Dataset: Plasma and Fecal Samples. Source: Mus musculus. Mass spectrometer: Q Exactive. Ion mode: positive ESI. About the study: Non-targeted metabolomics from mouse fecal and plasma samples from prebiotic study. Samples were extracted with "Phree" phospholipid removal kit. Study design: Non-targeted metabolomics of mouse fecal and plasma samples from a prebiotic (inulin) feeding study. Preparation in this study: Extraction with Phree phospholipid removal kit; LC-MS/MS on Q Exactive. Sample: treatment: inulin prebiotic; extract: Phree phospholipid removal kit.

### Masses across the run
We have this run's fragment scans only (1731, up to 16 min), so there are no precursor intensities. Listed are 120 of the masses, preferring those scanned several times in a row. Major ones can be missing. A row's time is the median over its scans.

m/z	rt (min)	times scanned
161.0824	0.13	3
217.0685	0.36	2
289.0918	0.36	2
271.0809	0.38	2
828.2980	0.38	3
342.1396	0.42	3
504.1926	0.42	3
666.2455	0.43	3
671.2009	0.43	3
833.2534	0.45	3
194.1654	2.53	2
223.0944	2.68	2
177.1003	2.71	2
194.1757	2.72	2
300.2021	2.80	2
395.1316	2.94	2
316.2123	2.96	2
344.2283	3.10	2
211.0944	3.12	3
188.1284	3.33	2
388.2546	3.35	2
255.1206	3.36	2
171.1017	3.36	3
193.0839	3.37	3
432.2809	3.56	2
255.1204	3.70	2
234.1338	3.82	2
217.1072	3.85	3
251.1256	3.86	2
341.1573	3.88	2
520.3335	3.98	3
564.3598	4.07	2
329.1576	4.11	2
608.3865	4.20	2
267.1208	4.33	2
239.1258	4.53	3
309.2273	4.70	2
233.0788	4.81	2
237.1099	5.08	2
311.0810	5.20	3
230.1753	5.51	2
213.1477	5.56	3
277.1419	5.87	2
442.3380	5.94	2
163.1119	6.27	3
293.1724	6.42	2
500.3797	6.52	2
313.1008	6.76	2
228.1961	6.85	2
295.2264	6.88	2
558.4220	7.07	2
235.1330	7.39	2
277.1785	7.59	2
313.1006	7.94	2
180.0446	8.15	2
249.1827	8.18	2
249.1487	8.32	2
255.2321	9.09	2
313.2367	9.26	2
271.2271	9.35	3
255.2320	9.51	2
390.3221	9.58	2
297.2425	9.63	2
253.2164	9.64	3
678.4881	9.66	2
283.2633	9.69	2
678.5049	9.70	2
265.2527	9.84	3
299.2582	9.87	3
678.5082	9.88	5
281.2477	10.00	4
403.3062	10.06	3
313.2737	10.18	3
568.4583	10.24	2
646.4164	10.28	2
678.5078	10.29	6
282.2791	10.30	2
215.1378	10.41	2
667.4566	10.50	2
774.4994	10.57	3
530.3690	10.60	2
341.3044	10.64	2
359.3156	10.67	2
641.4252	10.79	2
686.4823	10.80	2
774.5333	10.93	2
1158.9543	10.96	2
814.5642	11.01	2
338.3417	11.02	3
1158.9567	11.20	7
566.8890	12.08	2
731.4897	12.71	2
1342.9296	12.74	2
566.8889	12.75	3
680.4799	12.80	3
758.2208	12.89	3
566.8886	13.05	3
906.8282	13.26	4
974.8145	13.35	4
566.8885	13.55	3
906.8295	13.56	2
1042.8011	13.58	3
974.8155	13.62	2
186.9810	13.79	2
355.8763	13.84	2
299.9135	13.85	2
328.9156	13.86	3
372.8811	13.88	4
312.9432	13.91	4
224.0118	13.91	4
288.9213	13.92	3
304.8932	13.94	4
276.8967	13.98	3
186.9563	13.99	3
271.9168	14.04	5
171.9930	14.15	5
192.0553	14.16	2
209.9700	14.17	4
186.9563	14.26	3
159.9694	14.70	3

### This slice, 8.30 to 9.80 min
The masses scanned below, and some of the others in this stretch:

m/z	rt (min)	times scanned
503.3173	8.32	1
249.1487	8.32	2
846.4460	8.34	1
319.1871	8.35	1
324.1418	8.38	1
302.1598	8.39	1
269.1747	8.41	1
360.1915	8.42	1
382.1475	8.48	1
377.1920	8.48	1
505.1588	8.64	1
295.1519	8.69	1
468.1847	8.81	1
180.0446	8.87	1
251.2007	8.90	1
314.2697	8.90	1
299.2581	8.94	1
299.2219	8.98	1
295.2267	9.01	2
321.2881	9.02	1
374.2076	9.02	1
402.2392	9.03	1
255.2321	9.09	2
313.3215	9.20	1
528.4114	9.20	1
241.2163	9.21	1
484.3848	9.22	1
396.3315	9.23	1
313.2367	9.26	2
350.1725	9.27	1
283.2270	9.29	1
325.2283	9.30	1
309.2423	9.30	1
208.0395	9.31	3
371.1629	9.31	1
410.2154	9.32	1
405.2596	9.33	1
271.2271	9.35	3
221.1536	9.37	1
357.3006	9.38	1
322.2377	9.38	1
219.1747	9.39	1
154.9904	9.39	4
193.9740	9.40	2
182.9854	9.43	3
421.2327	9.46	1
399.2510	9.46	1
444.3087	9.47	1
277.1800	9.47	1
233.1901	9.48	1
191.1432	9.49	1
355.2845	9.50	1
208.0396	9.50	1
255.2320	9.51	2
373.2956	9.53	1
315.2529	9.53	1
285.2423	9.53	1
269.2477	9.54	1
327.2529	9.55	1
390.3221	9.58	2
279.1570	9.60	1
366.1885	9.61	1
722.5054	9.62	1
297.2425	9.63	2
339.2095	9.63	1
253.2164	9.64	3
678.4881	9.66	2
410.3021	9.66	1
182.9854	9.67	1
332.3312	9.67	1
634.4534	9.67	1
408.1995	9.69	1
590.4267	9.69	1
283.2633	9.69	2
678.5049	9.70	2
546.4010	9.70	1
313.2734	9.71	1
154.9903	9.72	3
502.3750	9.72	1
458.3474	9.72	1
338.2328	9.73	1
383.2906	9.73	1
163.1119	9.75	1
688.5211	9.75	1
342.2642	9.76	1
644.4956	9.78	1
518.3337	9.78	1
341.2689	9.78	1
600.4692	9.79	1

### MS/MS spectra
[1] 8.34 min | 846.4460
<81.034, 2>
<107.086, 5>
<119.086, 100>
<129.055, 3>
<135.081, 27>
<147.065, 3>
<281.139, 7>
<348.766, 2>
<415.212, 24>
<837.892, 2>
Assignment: Low-mass fragments fit 135.081 C9H11O+, 119.086 C9H11+. Formula: undetermined. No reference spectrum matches.

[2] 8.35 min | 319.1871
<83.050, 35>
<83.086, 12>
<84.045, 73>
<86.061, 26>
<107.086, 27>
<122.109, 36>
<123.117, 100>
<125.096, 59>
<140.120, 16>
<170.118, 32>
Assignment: C14H27N2O6+; most likely C14H23NO6 as [M+NH4]+. No structure assigned. Another ion of the same compound would help confirm this.

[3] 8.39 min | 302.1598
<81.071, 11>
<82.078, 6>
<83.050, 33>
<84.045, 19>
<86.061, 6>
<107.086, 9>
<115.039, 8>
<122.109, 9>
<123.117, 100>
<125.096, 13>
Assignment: Comes out with scan 2, and the two masses fit one molecule, C14H23NO6, as [M+NH4]+ there and [M+H]+ here. So this ion is probably C14H24NO6+.

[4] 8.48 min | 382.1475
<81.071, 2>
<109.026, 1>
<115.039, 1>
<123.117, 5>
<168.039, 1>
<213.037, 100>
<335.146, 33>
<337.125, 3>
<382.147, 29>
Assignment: Assigned ions: 213.037 C7H10NaO6+, 123.117 C9H15+. Ion formula probably C16H25NNaO8+.

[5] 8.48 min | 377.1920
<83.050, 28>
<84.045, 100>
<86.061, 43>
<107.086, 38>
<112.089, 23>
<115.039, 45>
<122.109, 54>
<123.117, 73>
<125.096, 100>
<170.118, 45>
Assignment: Tentative formulas, best first: C16H29N2O8+ 0.62. If right, neutral C16H28N2O8, [M+H]+. Assuming C16H29N2O8+: peaks explained: 125.096 C8H13O+, 84.045 C4H6NO+. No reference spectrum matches.

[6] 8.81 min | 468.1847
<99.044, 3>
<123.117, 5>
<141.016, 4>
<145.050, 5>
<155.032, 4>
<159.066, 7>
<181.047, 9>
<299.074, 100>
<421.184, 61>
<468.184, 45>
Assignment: Low-mass fragments fit 159.066 C7H11O4+, 145.050 C6H9O4+. Tentative formulas, best first: C20H31NNaO10+ 0.49. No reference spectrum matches.

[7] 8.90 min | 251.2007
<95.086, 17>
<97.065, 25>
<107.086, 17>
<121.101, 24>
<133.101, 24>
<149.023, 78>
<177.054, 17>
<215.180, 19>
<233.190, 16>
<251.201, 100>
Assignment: Losses from the precursor: H2O to 233.190, 2 H2O to 215.180. Assigned product ions: 133.101 C10H13+, 97.065 C6H9O+. Composition C16H27O2+; not identified further.

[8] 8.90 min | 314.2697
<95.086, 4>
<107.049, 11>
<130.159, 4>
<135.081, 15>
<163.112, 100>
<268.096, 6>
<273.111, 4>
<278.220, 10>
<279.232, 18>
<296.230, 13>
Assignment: Losses from the precursor: H2O + NH3 to 279.232. Composition C18H36NO3+; not identified further. A better scan would help confirm this.

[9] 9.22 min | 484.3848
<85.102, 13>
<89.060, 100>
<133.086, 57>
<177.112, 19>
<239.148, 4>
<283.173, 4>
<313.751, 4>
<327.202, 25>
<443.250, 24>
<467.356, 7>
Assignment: Fragment formulas: 133.086 C6H13O3+, 89.060 C4H9O2+. Tentatively CCCCCCCCCCOCCOCCOCCOCCOCCOCCOCCO or a related isomer (C24H50O8, [M+NH4]+). Class: Organooxygen compounds.

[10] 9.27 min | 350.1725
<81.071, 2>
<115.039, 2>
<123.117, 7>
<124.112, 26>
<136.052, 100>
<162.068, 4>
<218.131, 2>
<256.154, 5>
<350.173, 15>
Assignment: Low-mass fragments fit 124.112 C8H14N+, 123.117 C9H15+. Tentative formulas, best first: C15H29NO6P+ 0.13. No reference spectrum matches.

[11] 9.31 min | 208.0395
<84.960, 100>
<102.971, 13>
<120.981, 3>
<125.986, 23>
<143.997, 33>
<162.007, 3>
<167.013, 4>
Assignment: Likely calcium adduct ion: CaC7H10N3O2+.

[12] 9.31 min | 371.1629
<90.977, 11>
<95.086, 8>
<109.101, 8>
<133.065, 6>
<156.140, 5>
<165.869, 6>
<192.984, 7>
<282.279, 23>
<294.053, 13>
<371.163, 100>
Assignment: Low-mass fragments fit 109.101 C8H13+, 95.086 C7H11+. Formula: undetermined. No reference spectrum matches.

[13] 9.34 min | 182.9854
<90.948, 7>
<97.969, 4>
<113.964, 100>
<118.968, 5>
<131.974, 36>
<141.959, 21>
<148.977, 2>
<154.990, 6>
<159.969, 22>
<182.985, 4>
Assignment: Reads as inorganic or metal-containing ion.

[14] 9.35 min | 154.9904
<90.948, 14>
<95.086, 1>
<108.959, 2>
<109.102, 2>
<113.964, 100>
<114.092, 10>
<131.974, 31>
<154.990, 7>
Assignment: Likely iron adduct ion: FeC4H7N2O+.

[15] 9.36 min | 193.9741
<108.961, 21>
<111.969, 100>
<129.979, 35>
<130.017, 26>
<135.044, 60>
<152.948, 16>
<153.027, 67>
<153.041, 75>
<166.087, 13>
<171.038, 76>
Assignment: Formula: undetermined. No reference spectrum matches.

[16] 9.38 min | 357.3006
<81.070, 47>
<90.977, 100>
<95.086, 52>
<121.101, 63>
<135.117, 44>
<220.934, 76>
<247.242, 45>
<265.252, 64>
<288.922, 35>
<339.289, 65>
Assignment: Fragment formulas: 339.289 C21H39O3+, 265.252 C18H33O+, 247.242 C18H31+, 121.101 C9H13+, 95.086 C7H11+, 81.070 C6H9+. Composition C21H41O4+; not identified further. Class: Glycerolipids.

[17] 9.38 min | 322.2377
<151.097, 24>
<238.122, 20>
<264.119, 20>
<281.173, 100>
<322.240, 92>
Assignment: Ion formula probably C19H32NO3+.

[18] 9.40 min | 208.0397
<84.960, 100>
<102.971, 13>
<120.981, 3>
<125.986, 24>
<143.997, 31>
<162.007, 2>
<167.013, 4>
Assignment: Likely calcium adduct ion: CaC7H10N3O2+.

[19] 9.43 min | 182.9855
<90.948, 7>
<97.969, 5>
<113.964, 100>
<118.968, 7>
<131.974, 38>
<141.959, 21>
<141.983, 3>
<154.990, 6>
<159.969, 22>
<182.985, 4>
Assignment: Reads as inorganic or metal-containing ion.

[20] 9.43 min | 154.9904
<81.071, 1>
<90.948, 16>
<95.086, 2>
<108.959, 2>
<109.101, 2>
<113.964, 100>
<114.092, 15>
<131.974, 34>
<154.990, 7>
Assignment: Likely iron adduct ion: FeC4H7N2O+.

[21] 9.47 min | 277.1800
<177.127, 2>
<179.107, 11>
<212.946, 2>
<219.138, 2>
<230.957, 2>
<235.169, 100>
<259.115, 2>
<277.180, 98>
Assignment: Losses from the precursor: C2H2O to 235.169. Peaks explained: 235.169 C15H23O2+, 179.107 C11H15O2+. C17H25O3+; most likely C17H24O3 as [M+H]+. No structure assigned.
Structure candidates for C17H24O3 [M+H]+, most likely first: (3,6-ditert-butyl-2-formylphenyl) acetate, CC(=O)Oc1c(C(C)(C)C)ccc(C(C)(C)C)c1C=O: 0.09; (2,6-ditert-butyl-4-formylphenyl) acetate, CC(=O)Oc1c(C(C)(C)C)cc(C=O)cc1C(C)(C)C: 0.04; CC(=O)OC=C1C=C(C(C)(C)C)C(=O)C(C(C)(C)C)=C1: 0.03; none of these: 0.84

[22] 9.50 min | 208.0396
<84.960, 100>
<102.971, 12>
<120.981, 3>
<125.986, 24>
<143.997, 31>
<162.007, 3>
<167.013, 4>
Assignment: Likely calcium adduct ion: CaC7H10N3O2+.

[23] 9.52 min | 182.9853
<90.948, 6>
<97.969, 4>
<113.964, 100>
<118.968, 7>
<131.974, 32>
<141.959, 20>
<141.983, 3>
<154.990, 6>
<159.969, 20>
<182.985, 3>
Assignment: Reads as inorganic or metal-containing ion.

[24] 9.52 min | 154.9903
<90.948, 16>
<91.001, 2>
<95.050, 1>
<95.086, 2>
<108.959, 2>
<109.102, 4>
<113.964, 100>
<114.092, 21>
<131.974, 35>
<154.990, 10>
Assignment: Likely iron adduct ion: FeC4H7N2O+.

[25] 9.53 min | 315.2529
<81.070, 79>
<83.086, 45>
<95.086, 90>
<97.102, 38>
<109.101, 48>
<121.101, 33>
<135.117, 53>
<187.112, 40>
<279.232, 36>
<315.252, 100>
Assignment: Losses from the precursor: 2 H2O to 279.232. Fragment formulas: 135.117 C10H15+, 95.086 C7H11+, 81.070 C6H9+. Tentatively Octadecanedioic acid, O=C(O)CCCCCCCCCCCCCCCCC(=O)O or a related isomer (C18H34O4, [M+H]+).

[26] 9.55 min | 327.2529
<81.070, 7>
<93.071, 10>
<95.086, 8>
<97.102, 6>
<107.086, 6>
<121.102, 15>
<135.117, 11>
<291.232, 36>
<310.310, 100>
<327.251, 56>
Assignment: Losses from the precursor: 2 H2O to 291.232. Low-mass fragments fit 135.117 C10H15+, 121.102 C9H13+, 95.086 C7H11+, 93.071 C7H9+, 81.070 C6H9+. Formula: undetermined. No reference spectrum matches.

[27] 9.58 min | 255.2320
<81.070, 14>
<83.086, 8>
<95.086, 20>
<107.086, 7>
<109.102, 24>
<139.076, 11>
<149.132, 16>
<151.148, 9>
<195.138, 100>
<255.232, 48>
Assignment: Assigned ions: 109.102 C8H13+, 95.086 C7H11+. C16H31O2+; most likely C16H30O2 as [M+H]+. No structure assigned.

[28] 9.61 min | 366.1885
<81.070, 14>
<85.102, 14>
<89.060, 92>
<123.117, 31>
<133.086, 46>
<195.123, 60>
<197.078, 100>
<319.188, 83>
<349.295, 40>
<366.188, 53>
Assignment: Low-mass fragments fit 133.086 C6H13O3+, 123.117 C9H15+, 89.060 C4H9O2+, 85.102 C6H13+, 81.070 C6H9+. Formula: undetermined. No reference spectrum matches.

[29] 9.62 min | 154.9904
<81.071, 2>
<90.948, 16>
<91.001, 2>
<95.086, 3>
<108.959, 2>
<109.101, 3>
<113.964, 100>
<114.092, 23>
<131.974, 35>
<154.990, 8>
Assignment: Likely iron adduct ion: FeC4H7N2O+.

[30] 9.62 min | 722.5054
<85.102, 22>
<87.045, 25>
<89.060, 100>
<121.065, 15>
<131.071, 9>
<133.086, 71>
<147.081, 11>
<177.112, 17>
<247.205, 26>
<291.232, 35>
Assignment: Fragment formulas: 291.232 C19H31O2+, 247.205 C17H27O+, 133.086 C6H13O3+, 89.060 C4H9O2+. Tentatively CCCCCCCCCc1ccc(OCCOCCOCCOCCOCCOCCOCCOCCOCCOCCOCCO)cc1 or a related isomer (C37H68O12, [M+NH4]+). Class: Phenol ethers.
Structure candidates for C37H68O12 [M+NH4]+, most likely first: CCCCCCCCCc1ccc(OCCOCCOCCOCCOCCOCCOCCOCCOCCOCCOCCO)cc1: 0.37; CCCCCCC(C)(C)c1ccc(OCCOCCOCCOCCOCCOCCOCCOCCOCCOCCOCCO)cc1: 0.11; CCC(C)CCC(CC)c1ccc(OCCOCCOCCOCCOCCOCCOCCOCCOCCOCCOCCO)cc1: 0.06; none of these: 0.46

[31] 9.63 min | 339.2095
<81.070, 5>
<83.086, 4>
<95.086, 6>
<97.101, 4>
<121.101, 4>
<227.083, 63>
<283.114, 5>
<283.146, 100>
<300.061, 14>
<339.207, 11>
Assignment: Low-mass fragments fit 95.086 C7H11+. Tentative formulas, best first: C20H32ClO2+ 0.08. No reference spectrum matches.

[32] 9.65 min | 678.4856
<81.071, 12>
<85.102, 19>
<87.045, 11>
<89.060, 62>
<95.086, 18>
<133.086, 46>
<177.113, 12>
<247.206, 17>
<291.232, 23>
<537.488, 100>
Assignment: Low-mass fragments fit 133.086 C6H13O3+, 95.086 C7H11+, 89.060 C4H9O2+, 85.102 C6H13+, 81.071 C6H9+. Formula: undetermined. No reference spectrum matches.

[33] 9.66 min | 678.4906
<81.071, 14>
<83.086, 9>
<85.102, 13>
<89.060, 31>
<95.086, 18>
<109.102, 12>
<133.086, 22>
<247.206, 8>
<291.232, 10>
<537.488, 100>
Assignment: Low-mass fragments fit 133.086 C6H13O3+, 109.102 C8H13+, 95.086 C7H11+, 89.060 C4H9O2+, 85.102 C6H13+. Formula: undetermined. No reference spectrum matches.

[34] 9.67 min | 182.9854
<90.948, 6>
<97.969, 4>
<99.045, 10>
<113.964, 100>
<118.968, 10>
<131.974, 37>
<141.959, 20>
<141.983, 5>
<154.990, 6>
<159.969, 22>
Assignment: Reads as inorganic or metal-containing ion.

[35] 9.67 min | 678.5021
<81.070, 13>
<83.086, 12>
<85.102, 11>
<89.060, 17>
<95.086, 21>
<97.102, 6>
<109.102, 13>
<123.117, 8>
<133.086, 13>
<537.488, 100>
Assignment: Low-mass fragments fit 133.086 C6H13O3+, 109.102 C8H13+, 95.086 C7H11+, 89.060 C4H9O2+, 81.070 C6H9+. Formula: undetermined. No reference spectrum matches.

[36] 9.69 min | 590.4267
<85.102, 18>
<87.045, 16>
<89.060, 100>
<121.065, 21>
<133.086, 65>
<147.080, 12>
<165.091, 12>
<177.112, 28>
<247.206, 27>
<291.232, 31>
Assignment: Peaks explained: 291.232 C19H31O2+, 247.206 C17H27O+, 121.065 C8H9O+, 85.102 C6H13+. Tentatively CCCCCCCCCc1ccc(OCCOCCOCCOCCOCCOCCOCCOCCO)cc1 or a related isomer (C31H56O9, [M+NH4]+). Class: Phenol ethers.
Structure candidates for C31H56O9 [M+NH4]+, most likely first: CCCCCCCCCc1ccc(OCCOCCOCCOCCOCCOCCOCCOCCO)cc1: 0.30; CCCCCCC(C)(C)c1ccc(OCCOCCOCCOCCOCCOCCOCCOCCO)cc1: 0.20; none of these: 0.50

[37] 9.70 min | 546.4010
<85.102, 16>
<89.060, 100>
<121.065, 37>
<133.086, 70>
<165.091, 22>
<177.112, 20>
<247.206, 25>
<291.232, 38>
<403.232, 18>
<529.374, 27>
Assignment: Peaks explained: 291.232 C19H31O2+, 121.065 C8H9O+. Tentatively CCCCCCCCCc1ccc(OCCOCCOCCOCCOCCOCCOCCO)cc1 or a related isomer (C29H52O8, [M+NH4]+). Class: Benzene and substituted derivatives.
Structure candidates for C29H52O8 [M+NH4]+, most likely first: CCCCCCCCCc1ccc(OCCOCCOCCOCCOCCOCCOCCO)cc1: 0.22; CCCCCCC(C)(C)c1ccc(OCCOCCOCCOCCOCCOCCOCCO)cc1: 0.18; none of these: 0.60

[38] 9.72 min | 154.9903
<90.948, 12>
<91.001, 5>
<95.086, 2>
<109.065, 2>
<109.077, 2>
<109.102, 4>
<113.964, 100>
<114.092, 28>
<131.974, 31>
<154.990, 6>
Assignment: Likely iron adduct ion: FeC4H7N2O+.

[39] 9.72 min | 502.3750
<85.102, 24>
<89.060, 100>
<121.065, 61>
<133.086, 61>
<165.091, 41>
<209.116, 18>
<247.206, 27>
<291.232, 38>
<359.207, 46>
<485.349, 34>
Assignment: Losses from the precursor: NH3 to 485.349. Peaks explained: 485.349 C27H49O7+, 359.207 C18H31O7+, 165.091 C10H13O2+, 121.065 C8H9O+. C27H52NO7+; most likely C27H48O7 as [M+NH4]+. No structure assigned. Class: Benzene and substituted derivatives.
Structure candidates for C27H48O7 [M+NH4]+, most likely first: CCCCCCC(C)(C)c1ccc(OCCOCCOCCOCCOCCOCCO)cc1: 0.21; CCCCCCCCCc1ccc(OCCOCCOCCOCCOCCOCCO)cc1: 0.14; none of these: 0.65

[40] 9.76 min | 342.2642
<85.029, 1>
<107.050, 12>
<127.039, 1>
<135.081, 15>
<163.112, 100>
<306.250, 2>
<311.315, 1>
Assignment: Ion formula probably C19H36NO4+. A better scan would help confirm this.

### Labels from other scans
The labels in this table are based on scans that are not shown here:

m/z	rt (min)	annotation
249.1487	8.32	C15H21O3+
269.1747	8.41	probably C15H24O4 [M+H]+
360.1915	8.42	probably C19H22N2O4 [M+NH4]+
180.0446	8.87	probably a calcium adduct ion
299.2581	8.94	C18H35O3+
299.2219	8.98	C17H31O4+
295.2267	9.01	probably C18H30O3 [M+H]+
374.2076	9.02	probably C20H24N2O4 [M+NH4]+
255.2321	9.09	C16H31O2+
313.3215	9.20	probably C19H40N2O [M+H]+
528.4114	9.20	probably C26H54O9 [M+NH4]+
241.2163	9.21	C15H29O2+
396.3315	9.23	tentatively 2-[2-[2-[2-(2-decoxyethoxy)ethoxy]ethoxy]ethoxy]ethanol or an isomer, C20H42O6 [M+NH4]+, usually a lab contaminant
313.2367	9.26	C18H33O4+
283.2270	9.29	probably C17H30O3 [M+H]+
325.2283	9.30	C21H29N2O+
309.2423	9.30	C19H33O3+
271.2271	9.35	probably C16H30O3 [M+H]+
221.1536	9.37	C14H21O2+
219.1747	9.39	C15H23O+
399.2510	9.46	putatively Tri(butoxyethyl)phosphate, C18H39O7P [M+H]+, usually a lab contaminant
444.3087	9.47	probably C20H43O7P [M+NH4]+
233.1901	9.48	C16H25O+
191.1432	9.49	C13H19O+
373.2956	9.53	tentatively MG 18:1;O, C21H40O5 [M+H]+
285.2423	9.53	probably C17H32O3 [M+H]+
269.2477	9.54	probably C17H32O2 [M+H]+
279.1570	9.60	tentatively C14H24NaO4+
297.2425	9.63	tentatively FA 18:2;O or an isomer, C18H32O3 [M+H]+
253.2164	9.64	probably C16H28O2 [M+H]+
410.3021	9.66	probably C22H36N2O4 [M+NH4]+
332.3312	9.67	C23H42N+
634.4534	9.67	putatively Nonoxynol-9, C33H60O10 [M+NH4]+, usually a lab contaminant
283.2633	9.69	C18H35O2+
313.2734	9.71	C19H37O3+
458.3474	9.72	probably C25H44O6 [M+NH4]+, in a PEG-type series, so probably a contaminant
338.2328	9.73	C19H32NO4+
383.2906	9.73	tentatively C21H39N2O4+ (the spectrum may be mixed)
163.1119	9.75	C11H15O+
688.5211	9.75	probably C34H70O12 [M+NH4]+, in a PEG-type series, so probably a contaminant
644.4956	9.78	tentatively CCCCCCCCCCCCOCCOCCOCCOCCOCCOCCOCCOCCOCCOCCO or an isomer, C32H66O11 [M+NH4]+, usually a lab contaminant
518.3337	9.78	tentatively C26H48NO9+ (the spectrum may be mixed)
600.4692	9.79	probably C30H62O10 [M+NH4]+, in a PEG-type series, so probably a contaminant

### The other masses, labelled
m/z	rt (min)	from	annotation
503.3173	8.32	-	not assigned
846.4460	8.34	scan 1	not assigned
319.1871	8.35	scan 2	probably C14H23NO6 [M+NH4]+
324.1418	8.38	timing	probably [M+Na]+ of the molecule that gives 319.1871 (C14H23NO6)
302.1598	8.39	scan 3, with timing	probably [M+H]+ of the molecule that gives 319.1871 (C14H23NO6)
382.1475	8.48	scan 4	tentatively C16H25NNaO8+
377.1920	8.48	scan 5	not assigned
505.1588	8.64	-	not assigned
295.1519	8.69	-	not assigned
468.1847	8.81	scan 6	not assigned
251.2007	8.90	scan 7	C16H27O2+
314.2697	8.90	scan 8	probably C18H36NO3+
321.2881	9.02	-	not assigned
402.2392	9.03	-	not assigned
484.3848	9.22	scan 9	tentatively CCCCCCCCCCOCCOCCOCCOCCOCCOCCOCCO or an isomer, C24H50O8 [M+NH4]+, usually a lab contaminant
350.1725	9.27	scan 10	not assigned
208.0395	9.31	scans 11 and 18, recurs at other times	probably a calcium adduct ion (perhaps background, or a peak's tail)
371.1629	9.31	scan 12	not assigned
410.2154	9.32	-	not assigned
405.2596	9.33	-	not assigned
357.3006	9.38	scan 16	C21H41O4+
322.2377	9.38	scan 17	tentatively C19H32NO3+
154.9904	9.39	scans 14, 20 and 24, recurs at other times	probably an iron adduct ion (perhaps background, or a peak's tail)
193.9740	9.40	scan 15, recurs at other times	not assigned (perhaps background, or a peak's tail)
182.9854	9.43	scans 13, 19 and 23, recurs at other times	probably an inorganic or metal-containing ion (perhaps background, or a peak's tail)
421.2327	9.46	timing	probably [M+Na]+ of the molecule that gives 399.2510 (putatively Tri(butoxyethyl)phosphate), usually a lab contaminant
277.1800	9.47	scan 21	probably C17H24O3 [M+H]+
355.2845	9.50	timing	probably [M+H-H2O]+ of the molecule that gives 373.2956 (tentatively MG 18:1;O)
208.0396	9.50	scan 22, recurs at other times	probably a calcium adduct ion (perhaps background, or a peak's tail)
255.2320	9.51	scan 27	probably C16H30O2 [M+H]+
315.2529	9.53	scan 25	tentatively Octadecanedioic acid or an isomer, C18H34O4 [M+H]+
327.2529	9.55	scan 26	not assigned
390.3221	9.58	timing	probably [M+NH4]+ of the molecule that gives 373.2956 (tentatively MG 18:1;O)
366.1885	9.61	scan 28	not assigned
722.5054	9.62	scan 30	tentatively CCCCCCCCCc1ccc(OCCOCCOCCOCCOCCOCCOCCOCCOCCOCCOCCO)cc1 or an isomer, C37H68O12 [M+NH4]+, usually a lab contaminant
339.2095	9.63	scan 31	not assigned
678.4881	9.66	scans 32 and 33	not assigned
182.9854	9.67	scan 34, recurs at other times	probably an inorganic or metal-containing ion (perhaps background, or a peak's tail)
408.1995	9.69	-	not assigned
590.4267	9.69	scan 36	tentatively CCCCCCCCCc1ccc(OCCOCCOCCOCCOCCOCCOCCOCCO)cc1 or an isomer, C31H56O9 [M+NH4]+, usually a lab contaminant
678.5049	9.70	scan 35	not assigned
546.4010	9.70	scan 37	tentatively CCCCCCCCCc1ccc(OCCOCCOCCOCCOCCOCCOCCO)cc1 or an isomer, C29H52O8 [M+NH4]+, usually a lab contaminant
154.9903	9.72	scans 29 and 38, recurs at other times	probably an iron adduct ion (perhaps background, or a peak's tail)
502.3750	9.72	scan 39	probably C27H48O7 [M+NH4]+, in a PEG-type series, so probably a contaminant
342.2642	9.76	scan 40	tentatively C19H36NO4+
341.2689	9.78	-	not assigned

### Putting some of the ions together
- At 8.35 min, 3 masses probably come from one molecule, C14H23NO6: 319.1871 [M+NH4]+, 302.1598 [M+H]+ and 324.1418 [M+Na]+.
- At 9.46 min, 2 masses probably come from one molecule, putatively Tri(butoxyethyl)phosphate (C18H39O7P), usually a lab contaminant: 399.2510 [M+H]+ and 421.2327 [M+Na]+.
- At 9.53 min, 3 masses probably come from one molecule, tentatively MG 18:1;O (C21H40O5): 373.2956 [M+H]+, 390.3221 [M+NH4]+ and 355.2845 [M+H-H2O]+.